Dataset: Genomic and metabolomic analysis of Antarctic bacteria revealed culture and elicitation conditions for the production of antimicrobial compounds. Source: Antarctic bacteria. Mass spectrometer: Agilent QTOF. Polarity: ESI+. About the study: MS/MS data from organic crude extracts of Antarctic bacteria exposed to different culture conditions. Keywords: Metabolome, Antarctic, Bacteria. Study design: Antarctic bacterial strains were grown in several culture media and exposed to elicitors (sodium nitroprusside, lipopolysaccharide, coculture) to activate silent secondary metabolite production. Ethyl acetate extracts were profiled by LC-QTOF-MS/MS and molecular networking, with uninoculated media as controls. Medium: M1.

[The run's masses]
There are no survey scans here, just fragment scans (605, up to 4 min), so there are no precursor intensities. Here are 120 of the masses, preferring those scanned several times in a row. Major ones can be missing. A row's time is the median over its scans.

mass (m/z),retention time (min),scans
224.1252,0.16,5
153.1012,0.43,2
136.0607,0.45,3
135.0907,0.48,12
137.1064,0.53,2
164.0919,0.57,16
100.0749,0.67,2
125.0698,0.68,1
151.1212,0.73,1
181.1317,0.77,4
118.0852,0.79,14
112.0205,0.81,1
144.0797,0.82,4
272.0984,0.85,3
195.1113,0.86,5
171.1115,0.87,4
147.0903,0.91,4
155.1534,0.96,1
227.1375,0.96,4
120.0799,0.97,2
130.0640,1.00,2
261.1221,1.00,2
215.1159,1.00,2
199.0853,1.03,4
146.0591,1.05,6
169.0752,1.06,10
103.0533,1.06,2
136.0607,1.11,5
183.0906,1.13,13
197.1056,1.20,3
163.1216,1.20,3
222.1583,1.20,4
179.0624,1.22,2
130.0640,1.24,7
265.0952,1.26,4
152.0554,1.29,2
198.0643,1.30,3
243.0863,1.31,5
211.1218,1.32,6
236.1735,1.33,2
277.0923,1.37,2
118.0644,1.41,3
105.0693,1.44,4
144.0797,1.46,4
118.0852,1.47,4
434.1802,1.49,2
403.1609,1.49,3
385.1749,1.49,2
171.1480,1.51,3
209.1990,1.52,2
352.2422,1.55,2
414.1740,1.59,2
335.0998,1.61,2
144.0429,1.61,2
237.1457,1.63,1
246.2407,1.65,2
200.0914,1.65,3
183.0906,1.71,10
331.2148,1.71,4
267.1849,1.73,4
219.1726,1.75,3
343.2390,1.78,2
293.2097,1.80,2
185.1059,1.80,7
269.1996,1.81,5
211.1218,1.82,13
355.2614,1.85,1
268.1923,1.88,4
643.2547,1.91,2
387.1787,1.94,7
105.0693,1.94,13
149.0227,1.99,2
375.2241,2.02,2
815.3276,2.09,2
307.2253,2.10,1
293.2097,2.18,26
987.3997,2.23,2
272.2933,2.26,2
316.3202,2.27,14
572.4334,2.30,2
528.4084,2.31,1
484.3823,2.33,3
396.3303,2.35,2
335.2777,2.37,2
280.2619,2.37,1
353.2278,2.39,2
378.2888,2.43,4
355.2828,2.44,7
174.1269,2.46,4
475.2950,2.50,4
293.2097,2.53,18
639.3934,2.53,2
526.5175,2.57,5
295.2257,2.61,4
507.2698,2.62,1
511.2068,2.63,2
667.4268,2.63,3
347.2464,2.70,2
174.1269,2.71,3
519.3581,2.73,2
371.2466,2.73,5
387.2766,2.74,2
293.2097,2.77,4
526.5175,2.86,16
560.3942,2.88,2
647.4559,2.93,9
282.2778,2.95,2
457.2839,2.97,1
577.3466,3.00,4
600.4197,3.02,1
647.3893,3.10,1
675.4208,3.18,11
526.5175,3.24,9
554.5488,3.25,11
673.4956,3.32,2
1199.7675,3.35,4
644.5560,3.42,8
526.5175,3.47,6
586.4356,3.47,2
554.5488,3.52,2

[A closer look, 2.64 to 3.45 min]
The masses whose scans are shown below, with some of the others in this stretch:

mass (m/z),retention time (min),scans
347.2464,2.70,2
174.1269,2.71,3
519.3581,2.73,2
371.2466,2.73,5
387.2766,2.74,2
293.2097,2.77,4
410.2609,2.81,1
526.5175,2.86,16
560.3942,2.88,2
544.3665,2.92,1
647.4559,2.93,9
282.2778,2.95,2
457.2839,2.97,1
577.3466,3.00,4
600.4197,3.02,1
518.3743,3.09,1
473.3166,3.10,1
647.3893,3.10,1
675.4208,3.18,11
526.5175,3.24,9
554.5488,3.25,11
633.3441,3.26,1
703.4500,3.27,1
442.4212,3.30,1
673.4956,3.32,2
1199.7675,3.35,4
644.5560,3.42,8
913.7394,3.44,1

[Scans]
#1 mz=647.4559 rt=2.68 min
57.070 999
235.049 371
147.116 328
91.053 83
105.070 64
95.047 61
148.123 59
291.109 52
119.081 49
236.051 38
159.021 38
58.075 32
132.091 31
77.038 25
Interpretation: Tentatively Irgafos 168, CC(C)(C)c1ccc(OP(Oc2ccc(C(C)(C)C)cc2C(C)(C)C)Oc2ccc(C(C)(C)C)cc2C(C)(C)C)c(C(C)(C)C)c1 (C42H63O3P, [M+H]+). Confidence 0.53. Class: Benzene and substituted derivatives.
Possible structures for C42H63O3P [M+H]+ (probability):
- Irgafos 168, CC(C)(C)c1ccc(OP(Oc2ccc(C(C)(C)C)cc2C(C)(C)C)Oc2ccc(C(C)(C)C)cc2C(C)(C)C)c(C(C)(C)C)c1 0.53
- not listed 0.47
Annotated peaks:
- 57.070 = C4H9+
- 91.053 = C7H7+
- 105.070 = C8H9+
- 147.116 = C11H15+
- 235.049 = C12H12O3P+

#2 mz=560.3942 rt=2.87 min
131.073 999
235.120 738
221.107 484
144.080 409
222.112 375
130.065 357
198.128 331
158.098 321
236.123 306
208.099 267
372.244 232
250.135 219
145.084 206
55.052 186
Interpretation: Not annotated.

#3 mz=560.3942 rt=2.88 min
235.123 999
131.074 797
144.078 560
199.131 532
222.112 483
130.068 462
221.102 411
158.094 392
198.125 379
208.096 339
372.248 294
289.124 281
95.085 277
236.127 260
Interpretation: Fragments with one fitting formula: 95.085 C7H11+.

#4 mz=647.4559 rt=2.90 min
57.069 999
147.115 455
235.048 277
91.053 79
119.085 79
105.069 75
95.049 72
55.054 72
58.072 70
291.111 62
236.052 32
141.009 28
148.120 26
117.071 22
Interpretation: Tentatively Irgafos 168, CC(C)(C)c1ccc(OP(Oc2ccc(C(C)(C)C)cc2C(C)(C)C)Oc2ccc(C(C)(C)C)cc2C(C)(C)C)c(C(C)(C)C)c1 (C42H63O3P, [M+H]+). Confidence 0.54. Class: Benzene and substituted derivatives.
Possible structures for C42H63O3P [M+H]+ (probability):
- Irgafos 168, CC(C)(C)c1ccc(OP(Oc2ccc(C(C)(C)C)cc2C(C)(C)C)Oc2ccc(C(C)(C)C)cc2C(C)(C)C)c(C(C)(C)C)c1 0.54
- not listed 0.46
Annotated peaks:
- 55.054 = C4H7+
- 57.069 = C4H9+
- 91.053 = C7H7+
- 105.069 = C8H9+
- 119.085 = C9H11+
- 147.115 = C11H15+
- 291.111 = C16H20O3P+

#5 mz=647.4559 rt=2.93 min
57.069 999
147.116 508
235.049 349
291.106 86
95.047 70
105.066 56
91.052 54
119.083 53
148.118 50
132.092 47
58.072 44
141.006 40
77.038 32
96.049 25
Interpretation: Tentatively Irgafos 168, CC(C)(C)c1ccc(OP(Oc2ccc(C(C)(C)C)cc2C(C)(C)C)Oc2ccc(C(C)(C)C)cc2C(C)(C)C)c(C(C)(C)C)c1 (C42H63O3P, [M+H]+). Confidence 0.53. Class: Benzene and substituted derivatives.
Possible structures for C42H63O3P [M+H]+ (probability):
- Irgafos 168, CC(C)(C)c1ccc(OP(Oc2ccc(C(C)(C)C)cc2C(C)(C)C)Oc2ccc(C(C)(C)C)cc2C(C)(C)C)c(C(C)(C)C)c1 0.53
- not listed 0.47
Annotated peaks:
- 57.069 = C4H9+
- 91.052 = C7H7+
- 147.116 = C11H15+
- 235.049 = C12H12O3P+

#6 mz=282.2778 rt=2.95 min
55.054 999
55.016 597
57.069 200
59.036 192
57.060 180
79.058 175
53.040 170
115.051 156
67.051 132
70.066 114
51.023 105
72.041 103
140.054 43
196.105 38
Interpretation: A weak lead: FA 18:1 amide, C18H35NO, [M+H]+. Confidence 0.57.
Annotated peaks:
- 51.023 = C4H3+
- 53.040 = C4H5+
- 55.016 = C3H3O+
- 55.054 = C4H7+
- 57.069 = C4H9+
- 70.066 = C4H8N+

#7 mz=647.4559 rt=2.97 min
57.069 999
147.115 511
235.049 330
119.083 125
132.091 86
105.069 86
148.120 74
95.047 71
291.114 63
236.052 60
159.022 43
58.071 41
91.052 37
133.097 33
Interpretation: Tentatively Irgafos 168, CC(C)(C)c1ccc(OP(Oc2ccc(C(C)(C)C)cc2C(C)(C)C)Oc2ccc(C(C)(C)C)cc2C(C)(C)C)c(C(C)(C)C)c1 (C42H63O3P, [M+H]+). Confidence 0.53. Class: Benzene and substituted derivatives.
Possible structures for C42H63O3P [M+H]+ (probability):
- Irgafos 168, CC(C)(C)c1ccc(OP(Oc2ccc(C(C)(C)C)cc2C(C)(C)C)Oc2ccc(C(C)(C)C)cc2C(C)(C)C)c(C(C)(C)C)c1 0.53
- not listed 0.47
Annotated peaks:
- 57.069 = C4H9+
- 105.069 = C8H9+
- 147.115 = C11H15+
- 235.049 = C12H12O3P+

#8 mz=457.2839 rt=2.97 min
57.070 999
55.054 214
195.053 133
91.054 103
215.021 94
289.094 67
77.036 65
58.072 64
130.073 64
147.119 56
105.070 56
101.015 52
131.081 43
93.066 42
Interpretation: Ion C28H42O3P+, likely [M+H]+ of C28H41O3P; structure open. Confidence 0.90. Class: Benzene and substituted derivatives.
Annotated peaks:
- 55.054 = C4H7+
- 57.070 = C4H9+
- 91.054 = C7H7+
- 105.070 = C8H9+

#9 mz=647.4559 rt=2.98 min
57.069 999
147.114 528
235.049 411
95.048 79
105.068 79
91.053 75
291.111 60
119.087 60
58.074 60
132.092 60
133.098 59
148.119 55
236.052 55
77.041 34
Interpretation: Tentatively Irgafos 168, CC(C)(C)c1ccc(OP(Oc2ccc(C(C)(C)C)cc2C(C)(C)C)Oc2ccc(C(C)(C)C)cc2C(C)(C)C)c(C(C)(C)C)c1 (C42H63O3P, [M+H]+). Confidence 0.54. Class: Benzene and substituted derivatives.
Possible structures for C42H63O3P [M+H]+ (probability):
- Irgafos 168, CC(C)(C)c1ccc(OP(Oc2ccc(C(C)(C)C)cc2C(C)(C)C)Oc2ccc(C(C)(C)C)cc2C(C)(C)C)c(C(C)(C)C)c1 0.54
- not listed 0.46
Annotated peaks:
- 57.069 = C4H9+
- 91.053 = C7H7+
- 235.049 = C12H12O3P+
- 291.111 = C16H20O3P+

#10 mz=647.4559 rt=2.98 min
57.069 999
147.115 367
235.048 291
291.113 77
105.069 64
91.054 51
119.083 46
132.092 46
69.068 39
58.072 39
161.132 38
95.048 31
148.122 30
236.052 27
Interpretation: Tentatively Irgafos 168, CC(C)(C)c1ccc(OP(Oc2ccc(C(C)(C)C)cc2C(C)(C)C)Oc2ccc(C(C)(C)C)cc2C(C)(C)C)c(C(C)(C)C)c1 (C42H63O3P, [M+H]+). Confidence 0.54. Class: Benzene and substituted derivatives.
Possible structures for C42H63O3P [M+H]+ (probability):
- Irgafos 168, CC(C)(C)c1ccc(OP(Oc2ccc(C(C)(C)C)cc2C(C)(C)C)Oc2ccc(C(C)(C)C)cc2C(C)(C)C)c(C(C)(C)C)c1 0.54
- not listed 0.46
Annotated peaks:
- 57.069 = C4H9+
- 91.054 = C7H7+
- 105.069 = C8H9+
- 147.115 = C11H15+

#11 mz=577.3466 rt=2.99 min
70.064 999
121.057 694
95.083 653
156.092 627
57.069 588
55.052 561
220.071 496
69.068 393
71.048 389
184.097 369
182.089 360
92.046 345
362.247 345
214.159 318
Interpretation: Fragments with one fitting formula: 70.064 C4H8N+, 57.069 C4H9+, 55.052 C4H7+. Often a marker: 70.064 (proline immonium); isomers are possible.

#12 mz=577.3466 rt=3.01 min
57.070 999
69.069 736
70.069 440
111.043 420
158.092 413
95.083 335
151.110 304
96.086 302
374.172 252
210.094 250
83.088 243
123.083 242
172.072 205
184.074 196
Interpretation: Fragments with one fitting formula: 69.069 C5H9+, 57.070 C4H9+.

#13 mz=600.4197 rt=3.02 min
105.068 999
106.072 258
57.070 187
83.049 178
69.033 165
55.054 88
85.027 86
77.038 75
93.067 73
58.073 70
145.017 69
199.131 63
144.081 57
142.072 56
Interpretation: Fragments with one fitting formula: 144.081 C10H10N+, 57.070 C4H9+, 55.054 C4H7+.

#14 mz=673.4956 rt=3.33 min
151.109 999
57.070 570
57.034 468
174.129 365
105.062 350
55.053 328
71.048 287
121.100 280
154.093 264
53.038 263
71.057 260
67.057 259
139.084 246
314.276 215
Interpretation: Fragments with one fitting formula: 57.070 C4H9+, 57.034 C3H5O+, 55.053 C4H7+.

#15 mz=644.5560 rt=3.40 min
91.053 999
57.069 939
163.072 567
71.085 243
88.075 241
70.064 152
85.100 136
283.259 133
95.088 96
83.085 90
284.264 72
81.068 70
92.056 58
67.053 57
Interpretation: Fragments with one fitting formula: 88.075 C4H10NO+, 85.100 C6H13+, 83.085 C6H11+, 71.085 C5H11+, 70.064 C4H8N+, 57.069 C4H9+. Often a marker: 70.064 (proline immonium); isomers are possible.

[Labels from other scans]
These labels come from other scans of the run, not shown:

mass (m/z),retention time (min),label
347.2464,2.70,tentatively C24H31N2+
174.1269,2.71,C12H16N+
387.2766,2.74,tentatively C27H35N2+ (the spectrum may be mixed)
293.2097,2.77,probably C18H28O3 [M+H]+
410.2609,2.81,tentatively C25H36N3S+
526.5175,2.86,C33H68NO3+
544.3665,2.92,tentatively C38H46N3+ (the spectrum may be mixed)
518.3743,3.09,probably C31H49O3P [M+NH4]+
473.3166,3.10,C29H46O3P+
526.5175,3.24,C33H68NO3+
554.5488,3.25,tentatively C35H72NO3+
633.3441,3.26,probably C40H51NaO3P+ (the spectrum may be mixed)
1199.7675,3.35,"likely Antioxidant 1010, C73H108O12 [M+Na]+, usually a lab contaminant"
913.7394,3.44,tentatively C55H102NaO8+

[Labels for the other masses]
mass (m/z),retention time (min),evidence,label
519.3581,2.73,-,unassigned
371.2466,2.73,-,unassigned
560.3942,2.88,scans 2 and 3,unassigned
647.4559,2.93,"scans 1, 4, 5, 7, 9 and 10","tentatively Irgafos 168, C42H63O3P [M+H]+, usually a lab contaminant"
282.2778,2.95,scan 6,"tentatively FA 18:1 amide, C18H35NO [M+H]+, usually a lab contaminant"
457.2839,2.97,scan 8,probably C28H41O3P [M+H]+
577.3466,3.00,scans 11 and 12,unassigned
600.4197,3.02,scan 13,unassigned
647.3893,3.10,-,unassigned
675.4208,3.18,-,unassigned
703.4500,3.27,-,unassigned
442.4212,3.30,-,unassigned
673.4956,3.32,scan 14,unassigned
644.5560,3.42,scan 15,unassigned